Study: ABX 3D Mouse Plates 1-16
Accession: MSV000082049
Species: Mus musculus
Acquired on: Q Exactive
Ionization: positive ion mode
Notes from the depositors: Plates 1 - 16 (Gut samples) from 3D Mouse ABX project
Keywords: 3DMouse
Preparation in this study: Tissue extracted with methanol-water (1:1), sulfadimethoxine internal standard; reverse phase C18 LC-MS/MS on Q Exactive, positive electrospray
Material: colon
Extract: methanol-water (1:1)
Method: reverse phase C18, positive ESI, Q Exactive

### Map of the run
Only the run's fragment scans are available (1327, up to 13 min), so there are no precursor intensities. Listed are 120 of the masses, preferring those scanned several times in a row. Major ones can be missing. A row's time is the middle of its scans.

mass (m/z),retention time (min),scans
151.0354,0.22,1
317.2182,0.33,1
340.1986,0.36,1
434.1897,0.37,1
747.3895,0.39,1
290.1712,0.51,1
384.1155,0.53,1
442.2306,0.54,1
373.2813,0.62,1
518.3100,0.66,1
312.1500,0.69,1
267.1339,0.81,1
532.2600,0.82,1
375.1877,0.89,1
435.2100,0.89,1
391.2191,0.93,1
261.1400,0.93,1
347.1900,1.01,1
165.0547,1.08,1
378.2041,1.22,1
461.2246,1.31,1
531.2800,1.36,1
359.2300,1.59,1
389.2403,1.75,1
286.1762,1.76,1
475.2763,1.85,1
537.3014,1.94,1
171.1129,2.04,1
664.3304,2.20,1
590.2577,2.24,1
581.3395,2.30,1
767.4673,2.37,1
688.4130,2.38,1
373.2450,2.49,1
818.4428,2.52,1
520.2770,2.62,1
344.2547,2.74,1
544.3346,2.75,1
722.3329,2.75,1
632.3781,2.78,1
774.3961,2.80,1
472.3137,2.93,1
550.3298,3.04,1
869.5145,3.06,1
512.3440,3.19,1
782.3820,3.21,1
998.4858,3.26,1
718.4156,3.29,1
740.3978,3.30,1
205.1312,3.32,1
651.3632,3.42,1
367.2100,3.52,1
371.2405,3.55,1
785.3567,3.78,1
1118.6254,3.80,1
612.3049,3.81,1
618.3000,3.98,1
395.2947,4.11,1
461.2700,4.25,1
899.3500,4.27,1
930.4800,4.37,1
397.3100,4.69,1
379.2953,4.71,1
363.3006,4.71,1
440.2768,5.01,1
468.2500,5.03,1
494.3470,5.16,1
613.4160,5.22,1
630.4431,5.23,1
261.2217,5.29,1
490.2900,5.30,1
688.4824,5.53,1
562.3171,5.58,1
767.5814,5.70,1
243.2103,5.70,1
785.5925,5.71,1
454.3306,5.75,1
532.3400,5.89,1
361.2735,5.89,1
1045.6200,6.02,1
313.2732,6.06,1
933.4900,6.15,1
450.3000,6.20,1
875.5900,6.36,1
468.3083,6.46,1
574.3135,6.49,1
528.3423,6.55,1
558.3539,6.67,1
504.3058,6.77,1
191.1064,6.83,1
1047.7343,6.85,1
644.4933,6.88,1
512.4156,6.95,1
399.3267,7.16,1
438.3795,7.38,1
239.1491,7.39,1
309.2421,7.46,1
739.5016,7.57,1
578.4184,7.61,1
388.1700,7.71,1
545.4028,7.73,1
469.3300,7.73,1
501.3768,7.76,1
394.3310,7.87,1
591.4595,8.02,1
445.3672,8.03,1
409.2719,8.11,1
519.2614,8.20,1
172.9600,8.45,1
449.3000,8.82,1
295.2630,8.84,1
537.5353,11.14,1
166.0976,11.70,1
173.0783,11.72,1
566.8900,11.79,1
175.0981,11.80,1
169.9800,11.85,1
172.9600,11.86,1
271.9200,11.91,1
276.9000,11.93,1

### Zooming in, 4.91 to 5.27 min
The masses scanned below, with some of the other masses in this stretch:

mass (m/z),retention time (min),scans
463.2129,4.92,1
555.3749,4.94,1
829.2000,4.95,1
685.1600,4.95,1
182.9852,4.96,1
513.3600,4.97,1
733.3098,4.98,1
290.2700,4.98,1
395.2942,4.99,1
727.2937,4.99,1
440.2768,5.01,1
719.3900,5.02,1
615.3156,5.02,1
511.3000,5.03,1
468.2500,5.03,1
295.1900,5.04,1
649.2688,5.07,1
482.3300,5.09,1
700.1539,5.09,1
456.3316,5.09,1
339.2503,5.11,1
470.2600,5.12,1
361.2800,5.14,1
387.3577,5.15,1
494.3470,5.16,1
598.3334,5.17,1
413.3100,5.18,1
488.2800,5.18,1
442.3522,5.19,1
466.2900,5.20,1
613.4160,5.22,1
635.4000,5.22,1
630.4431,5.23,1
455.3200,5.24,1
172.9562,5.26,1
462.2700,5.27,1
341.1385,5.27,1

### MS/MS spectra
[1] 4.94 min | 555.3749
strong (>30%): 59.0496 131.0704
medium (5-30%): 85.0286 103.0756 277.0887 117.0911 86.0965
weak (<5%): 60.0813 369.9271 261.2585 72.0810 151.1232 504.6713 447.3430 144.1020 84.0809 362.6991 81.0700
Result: The ion is C27H55O11+. Estimated probability 0.96.
Assigned peaks: 59.0496: C3H7O+; 85.0286: C4H5O2+; 103.0756: C5H11O2+; 117.0911: C6H13O2+; 131.0704: C6H11O3+

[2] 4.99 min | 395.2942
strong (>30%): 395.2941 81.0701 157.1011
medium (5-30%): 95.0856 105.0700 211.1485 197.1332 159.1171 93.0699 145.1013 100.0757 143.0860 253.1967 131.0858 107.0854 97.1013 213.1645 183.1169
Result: The ion is C27H39O2+. Estimated probability 0.99.
Assigned peaks: 81.0701: C6H9+; 93.0699: C7H9+; 95.0856: C7H11+; 97.1013: C7H13+; 105.0700: C8H9+; 107.0854: C8H11+; 131.0858: C10H11+; 143.0860: C11H11+; 145.1013: C11H13+; 157.1011: C12H13+; 159.1171: C12H15+; 183.1169: C14H15+; 197.1332: C15H17+; 211.1485: C16H19+; 213.1645: C16H21+; 395.2941: C27H39O2+ (precursor)

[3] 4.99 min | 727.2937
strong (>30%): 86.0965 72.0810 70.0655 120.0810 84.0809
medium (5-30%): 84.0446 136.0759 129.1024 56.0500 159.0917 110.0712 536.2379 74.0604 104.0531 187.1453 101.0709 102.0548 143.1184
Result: By mass alone: 159.0917 C10H11N2+, 143.1184 C7H15N2O+, 136.0759 C8H10NO+, 129.1024 C6H13N2O+, 120.0810 C8H10N+, 110.0712 C5H8N3+, 102.0548 C4H8NO2+, 101.0709 C4H9N2O+, 86.0965 C5H12N+, 84.0809 C5H10N+, 84.0446 C4H6NO+, 74.0604 C3H8NO+, 72.0810 C4H10N+, 70.0655 C4H8N+, 56.0500 C3H6N+.

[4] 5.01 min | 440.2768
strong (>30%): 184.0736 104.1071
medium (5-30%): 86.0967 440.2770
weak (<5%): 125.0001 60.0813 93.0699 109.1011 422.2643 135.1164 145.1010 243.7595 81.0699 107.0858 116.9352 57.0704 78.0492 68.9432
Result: Fragments are those of a lysophosphatidylcholine. Mass fits LPC 12:0, C20H42NO7P, as [M+H]+.
Assigned peaks: 86.0967: C5H12N+; 104.1071: C5H14NO+; 125.0001: C2H6O4P+; 184.0736: C5H15NO4P+; 440.2770: C20H43NO7P+ (precursor)

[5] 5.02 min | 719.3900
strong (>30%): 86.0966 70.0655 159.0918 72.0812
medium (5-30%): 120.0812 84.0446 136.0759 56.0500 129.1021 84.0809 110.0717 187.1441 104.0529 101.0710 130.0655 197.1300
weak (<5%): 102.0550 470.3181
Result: By mass alone: 159.0918 C10H11N2+, 136.0759 C8H10NO+, 130.0655 C9H8N+, 120.0812 C8H10N+, 101.0710 C4H9N2O+, 86.0966 C5H12N+, 84.0809 C5H10N+, 84.0446 C4H6NO+, 72.0812 C4H10N+, 70.0655 C4H8N+, 56.0500 C3H6N+.

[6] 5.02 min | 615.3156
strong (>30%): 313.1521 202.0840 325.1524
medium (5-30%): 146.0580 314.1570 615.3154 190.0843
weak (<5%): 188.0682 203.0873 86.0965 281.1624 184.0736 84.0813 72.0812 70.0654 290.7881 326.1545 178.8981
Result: [M+Na]+ of C33H44N4O6, probably Urobilinogen, CCC1=C(C)C(Cc2[nH]c(Cc3[nH]c(CC4NC(=O)C(C)=C4CC)c(C)c3CCC(=O)O)c(CCC(=O)O)c2C)NC1=O. Estimated probability 0.74.
Structure candidates for C33H44N4O6 [M+Na]+, most likely first: 74% Urobilinogen, CCC1=C(C)C(Cc2[nH]c(Cc3[nH]c(CC4NC(=O)C(C)=C4CC)c(C)c3CCC(=O)O)c(CCC(=O)O)c2C)NC1=O; 8% CCC1=C(C)C(Cc2[nH]c(Cc3[nH]c(CC4NC(=O)C(CC)=C4C)c(C)c3CCC(=O)O)c(CCC(=O)O)c2C)NC1=O; 18% none of these
Assigned peaks: 146.0580: C7H9NNaO+; 188.0682: C9H11NNaO2+; 190.0843: C9H13NNaO2+; 202.0840: C10H13NNaO2+; 615.3154: C33H44N4NaO6+ (precursor)

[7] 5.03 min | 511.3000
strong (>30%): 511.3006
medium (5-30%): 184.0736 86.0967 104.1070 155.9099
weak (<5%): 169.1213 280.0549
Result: By mass alone: 104.1070 C5H14NO+, 86.0967 C5H12N+.

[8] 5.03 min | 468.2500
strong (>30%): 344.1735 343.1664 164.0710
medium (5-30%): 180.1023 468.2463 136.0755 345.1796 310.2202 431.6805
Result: Ranked ion formulas (unconfirmed): C26H34N3O5+, score 0.45.

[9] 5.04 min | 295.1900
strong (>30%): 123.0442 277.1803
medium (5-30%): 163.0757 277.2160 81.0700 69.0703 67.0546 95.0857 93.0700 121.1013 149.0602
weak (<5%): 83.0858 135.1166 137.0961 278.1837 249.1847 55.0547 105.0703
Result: The ion is C17H27O4+. Estimated probability 1.00.
Assigned peaks: 67.0546: C5H7+; 69.0703: C5H9+; 81.0700: C6H9+; 93.0700: C7H9+; 95.0857: C7H11+; 121.1013: C9H13+; 123.0442: C7H7O2+; 149.0602: C9H9O2+; 163.0757: C10H11O2+; 277.1803: C17H25O3+ (H2O lost)

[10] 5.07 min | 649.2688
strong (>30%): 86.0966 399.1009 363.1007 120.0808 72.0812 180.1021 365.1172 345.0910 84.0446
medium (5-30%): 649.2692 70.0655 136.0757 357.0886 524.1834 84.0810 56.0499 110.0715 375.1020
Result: By mass alone: 120.0808 C8H10N+, 110.0715 C5H8N3+, 86.0966 C5H12N+, 84.0810 C5H10N+, 84.0446 C4H6NO+, 72.0812 C4H10N+, 70.0655 C4H8N+, 56.0499 C3H6N+.

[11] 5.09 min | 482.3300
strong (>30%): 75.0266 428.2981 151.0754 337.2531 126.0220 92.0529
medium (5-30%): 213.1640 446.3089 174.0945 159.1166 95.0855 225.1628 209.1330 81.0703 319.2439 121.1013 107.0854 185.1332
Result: Tentatively CSCCNC(=O)CCC(C)C1CCC2C3C(O)CC4CC(O)CCC4(C)C3CC(O)C12C or a related isomer (C27H47NO4S, [M+H]+). Estimated probability 0.52.
Structure candidates for C27H47NO4S [M+H]+, most likely first: 40% CSCCNC(=O)CCC(C)C1CCC2C3C(O)CC4CC(O)CCC4(C)C3CC(O)C12C; 13% CSCCNC(=O)CCC(C)C1CCC2C3C(O)C(O)C4CC(O)CCC4(C)C3CCC12C; 47% none of these
Assigned peaks: 75.0266: C3H7S+; 81.0703: C6H9+; 92.0529: C3H10NS+; 95.0855: C7H11+; 107.0854: C8H11+; 121.1013: C9H13+; 126.0220: C2H8NO3S+; 151.0754: C9H11O2+; 159.1166: C12H15+; 174.0945: C8H16NOS+; 185.1332: C14H17+; 209.1330: C16H17+; 213.1640: C16H21+; 319.2439: C24H31+; 337.2531: C24H33O+; 428.2981: C27H42NOS+ (3 H2O lost); 446.3089: C27H44NO2S+ (2 H2O lost)

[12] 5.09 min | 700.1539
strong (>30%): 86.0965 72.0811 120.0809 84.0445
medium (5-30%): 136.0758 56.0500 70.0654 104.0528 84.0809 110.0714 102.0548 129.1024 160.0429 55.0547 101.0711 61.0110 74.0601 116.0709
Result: Formula C21H37N3O19S2 ([M+H]+), rings plus double bonds: 5. No structure assigned.
Assigned peaks: 55.0547: C4H7+; 56.0500: C3H6N+; 61.0110: C2H5S+; 70.0654: C4H8N+; 72.0811: C4H10N+; 74.0601: C3H8NO+; 84.0445: C4H6NO+; 84.0809: C5H10N+; 86.0965: C5H12N+; 101.0711: C4H9N2O+; 102.0548: C4H8NO2+; 104.0528: C4H10NS+; 110.0714: C5H8N3+; 116.0709: C5H10NO2+; 120.0809: C8H10N+; 129.1024: C6H13N2O+; 136.0758: C8H10NO+; 160.0429: C6H10NO2S+

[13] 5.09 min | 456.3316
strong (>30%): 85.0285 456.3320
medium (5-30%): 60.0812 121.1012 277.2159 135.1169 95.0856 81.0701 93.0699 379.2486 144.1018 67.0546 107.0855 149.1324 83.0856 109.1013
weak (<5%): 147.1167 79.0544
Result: Fragments are those of a acylcarnitine. Mass fits CAR 18:2;O2, C25H45NO6, as [M+H]+.
Assigned peaks: 60.0812: C3H10N+; 67.0546: C5H7+; 79.0544: C6H7+; 81.0701: C6H9+; 83.0856: C6H11+; 85.0285: C4H5O2+; 93.0699: C7H9+; 95.0856: C7H11+; 107.0855: C8H11+; 109.1013: C8H13+; 121.1012: C9H13+; 135.1169: C10H15+; 144.1018: C7H14NO2+; 147.1167: C11H15+; 149.1324: C11H17+; 277.2159: C18H29O2+; 379.2486: C22H35O5+; 456.3320: C25H46NO6+ (precursor)

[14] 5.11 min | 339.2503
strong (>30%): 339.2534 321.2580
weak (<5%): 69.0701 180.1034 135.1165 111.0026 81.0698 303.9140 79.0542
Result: By mass alone: 135.1165 C10H15+, 81.0698 C6H9+, 79.0542 C6H7+, 69.0701 C5H9+.

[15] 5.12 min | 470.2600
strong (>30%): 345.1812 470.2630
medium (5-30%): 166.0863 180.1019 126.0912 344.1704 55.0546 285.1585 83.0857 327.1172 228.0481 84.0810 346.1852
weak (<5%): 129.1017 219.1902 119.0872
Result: By mass alone: 84.0810 C5H10N+, 83.0857 C6H11+, 55.0546 C4H7+.

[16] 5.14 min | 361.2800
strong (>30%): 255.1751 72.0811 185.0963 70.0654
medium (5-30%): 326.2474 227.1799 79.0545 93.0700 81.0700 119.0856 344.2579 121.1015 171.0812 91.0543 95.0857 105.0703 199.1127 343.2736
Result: By mass alone: 121.1015 C9H13+, 119.0856 C9H11+, 105.0703 C8H9+, 95.0857 C7H11+, 93.0700 C7H9+, 91.0543 C7H7+, 81.0700 C6H9+, 79.0545 C6H7+, 72.0811 C4H10N+, 70.0654 C4H8N+.

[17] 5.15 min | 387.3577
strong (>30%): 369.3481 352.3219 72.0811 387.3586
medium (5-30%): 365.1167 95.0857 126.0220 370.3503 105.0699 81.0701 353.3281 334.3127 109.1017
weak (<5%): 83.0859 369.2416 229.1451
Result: Ion C22H47N2O3+, likely [M+H]+ of C22H46N2O3; structure open. Estimated probability 0.99.
Structure candidates for C22H46N2O3 [M+H]+, most likely first: 11% CCCCCCCCC(O)C(O)CCCCCCCC(=O)NCCCCN (in silico); 89% none of these
Assigned peaks: 72.0811: C4H10N+; 81.0701: C6H9+; 83.0859: C6H11+; 95.0857: C7H11+; 105.0699: C8H9+; 109.1017: C8H13+; 352.3219: C22H42NO2+ (H2O + NH3 lost); 369.3481: C22H45N2O2+ (H2O lost); 387.3586: C22H47N2O3+ (precursor)

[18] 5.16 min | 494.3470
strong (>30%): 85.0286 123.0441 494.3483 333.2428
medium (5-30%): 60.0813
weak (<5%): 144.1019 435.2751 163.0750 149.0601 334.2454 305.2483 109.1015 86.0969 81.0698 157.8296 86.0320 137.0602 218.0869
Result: Fragments are those of a acylcarnitine. Mass fits CAR 21:4;O2, C28H47NO6, as [M+H]+.
Assigned peaks: 60.0813: C3H10N+; 85.0286: C4H5O2+; 123.0441: C7H7O2+; 144.1019: C7H14NO2+; 333.2428: C21H33O3+; 435.2751: C25H39O6+ (C3H9N lost); 494.3483: C28H48NO6+ (precursor)

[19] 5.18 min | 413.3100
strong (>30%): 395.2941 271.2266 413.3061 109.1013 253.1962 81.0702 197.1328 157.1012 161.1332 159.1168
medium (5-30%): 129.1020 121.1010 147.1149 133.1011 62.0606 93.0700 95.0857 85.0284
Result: By mass alone: 161.1332 C12H17+, 159.1168 C12H15+, 157.1012 C12H13+, 133.1011 C10H13+, 121.1010 C9H13+, 109.1013 C8H13+, 95.0857 C7H11+, 93.0700 C7H9+, 85.0284 C4H5O2+, 81.0702 C6H9+, 62.0606 C2H8NO+.

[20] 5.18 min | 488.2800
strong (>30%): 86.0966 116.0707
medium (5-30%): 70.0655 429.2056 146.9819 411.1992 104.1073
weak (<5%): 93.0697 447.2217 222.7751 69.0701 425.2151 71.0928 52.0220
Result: The ion is C26H43NNaO4S+. This ion alone may not settle the call. Estimated probability 0.98.
Assigned peaks: 70.0655: C4H8N+; 86.0966: C5H12N+; 104.1073: C5H14NO+; 116.0707: C5H10NO2+; 429.2056: C23H34NaO4S+ (C3H9N lost)

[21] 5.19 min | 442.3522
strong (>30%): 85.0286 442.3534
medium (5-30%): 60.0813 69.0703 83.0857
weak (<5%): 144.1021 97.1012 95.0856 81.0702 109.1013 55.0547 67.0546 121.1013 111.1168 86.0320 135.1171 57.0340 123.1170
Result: acylcarnitine; CAR 18:1;O; C25H47NO5; [M+H]+.
Assigned peaks: 60.0813: C3H10N+; 69.0703: C5H9+; 83.0857: C6H11+; 85.0286: C4H5O2+; 144.1021: C7H14NO2+; 442.3534: C25H48NO5+ (precursor)

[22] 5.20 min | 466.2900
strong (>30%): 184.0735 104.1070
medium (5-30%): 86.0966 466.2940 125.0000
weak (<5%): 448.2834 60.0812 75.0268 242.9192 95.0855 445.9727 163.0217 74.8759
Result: LPC 14:1, C22H44NO7P, [M+H]+; lysophosphatidylcholine by its class-specific fragments.
Assigned peaks: 86.0966: C5H12N+; 104.1070: C5H14NO+; 125.0000: C2H6O4P+; 184.0735: C5H15NO4P+; 466.2940: C22H45NO7P+ (precursor)

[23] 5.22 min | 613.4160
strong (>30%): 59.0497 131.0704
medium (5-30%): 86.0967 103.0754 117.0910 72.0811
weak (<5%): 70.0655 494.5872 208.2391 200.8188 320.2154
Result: By mass alone: 131.0704 C6H11O3+, 117.0910 C6H13O2+, 103.0754 C5H11O2+, 86.0967 C5H12N+, 72.0811 C4H10N+, 59.0497 C3H7O+.

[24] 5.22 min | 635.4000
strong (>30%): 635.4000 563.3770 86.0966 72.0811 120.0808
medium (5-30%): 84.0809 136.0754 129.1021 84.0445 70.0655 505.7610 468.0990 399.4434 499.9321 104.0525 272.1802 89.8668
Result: By mass alone: 120.0808 C8H10N+, 86.0966 C5H12N+, 84.0809 C5H10N+, 84.0445 C4H6NO+, 72.0811 C4H10N+, 70.0655 C4H8N+.

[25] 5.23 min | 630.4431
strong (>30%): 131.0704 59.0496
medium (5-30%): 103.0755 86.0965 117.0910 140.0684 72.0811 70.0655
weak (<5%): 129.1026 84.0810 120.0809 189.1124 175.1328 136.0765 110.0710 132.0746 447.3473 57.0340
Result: Tentative composition C30H64NO12+. Estimated probability 0.57.
Structure candidates for C30H60O12 [M+NH4]+, most likely first: 7% CC(O)COC(C)COC(C)COC(C)COC(C)COC(C)COC(C)COC(C)COC(C)COC(C)C(=O)O (in silico); 4% CC(O)COC(C)COC(C)COC(C)COC(C)COC(C)COC(C)COC(C)COC(C)COCCC(=O)O; 89% none of these
Assigned peaks: 59.0496: C3H7O+; 103.0755: C5H11O2+; 117.0910: C6H13O2+; 131.0704: C6H11O3+

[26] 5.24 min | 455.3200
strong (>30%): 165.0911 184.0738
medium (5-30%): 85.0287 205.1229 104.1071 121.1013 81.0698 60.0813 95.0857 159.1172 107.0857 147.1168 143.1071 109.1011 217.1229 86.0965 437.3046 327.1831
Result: By mass alone: 159.1172 C12H15+, 147.1168 C11H15+, 143.1071 C8H15O2+, 121.1013 C9H13+, 109.1011 C8H13+, 107.0857 C8H11+, 104.1071 C5H14NO+, 95.0857 C7H11+, 86.0965 C5H12N+, 85.0287 C4H5O2+, 81.0698 C6H9+, 60.0813 C3H10N+.

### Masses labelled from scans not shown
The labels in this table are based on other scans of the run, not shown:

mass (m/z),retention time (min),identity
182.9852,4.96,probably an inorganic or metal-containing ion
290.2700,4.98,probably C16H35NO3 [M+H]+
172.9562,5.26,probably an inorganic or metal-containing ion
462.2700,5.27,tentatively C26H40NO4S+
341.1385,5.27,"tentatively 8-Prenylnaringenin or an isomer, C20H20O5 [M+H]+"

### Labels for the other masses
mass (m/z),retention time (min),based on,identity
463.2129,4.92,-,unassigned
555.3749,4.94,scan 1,C27H55O11+
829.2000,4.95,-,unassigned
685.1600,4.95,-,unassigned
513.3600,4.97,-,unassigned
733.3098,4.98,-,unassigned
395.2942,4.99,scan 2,C27H39O2+
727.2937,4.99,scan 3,unassigned
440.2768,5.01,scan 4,"LPC 12:0, C20H42NO7P [M+H]+"
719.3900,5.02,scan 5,unassigned
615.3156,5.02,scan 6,"likely Urobilinogen, C33H44N4O6 [M+Na]+"
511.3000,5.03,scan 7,unassigned
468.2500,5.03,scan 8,unassigned
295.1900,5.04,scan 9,C17H27O4+
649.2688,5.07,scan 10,unassigned
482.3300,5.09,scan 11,"tentatively CSCCNC(=O)CCC(C)C1CCC2C3C(O)CC4CC(O)CCC4(C)C3CC(O)C12C or an isomer, C27H47NO4S [M+H]+"
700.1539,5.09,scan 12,probably C21H37N3O19S2 [M+H]+
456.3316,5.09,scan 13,"CAR 18:2;O2, C25H45NO6 [M+H]+"
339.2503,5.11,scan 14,unassigned
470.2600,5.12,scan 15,unassigned
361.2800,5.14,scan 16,unassigned
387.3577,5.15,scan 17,probably C22H46N2O3 [M+H]+
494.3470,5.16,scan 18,"CAR 21:4;O2, C28H47NO6 [M+H]+"
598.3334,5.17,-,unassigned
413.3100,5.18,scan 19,unassigned
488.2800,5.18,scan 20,probably C26H43NNaO4S+
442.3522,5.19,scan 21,"CAR 18:1;O, C25H47NO5 [M+H]+"
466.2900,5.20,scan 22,"LPC 14:1, C22H44NO7P [M+H]+"
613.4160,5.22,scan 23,unassigned
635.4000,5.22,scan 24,unassigned
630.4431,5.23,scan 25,tentatively C30H64NO12+
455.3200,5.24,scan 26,unassigned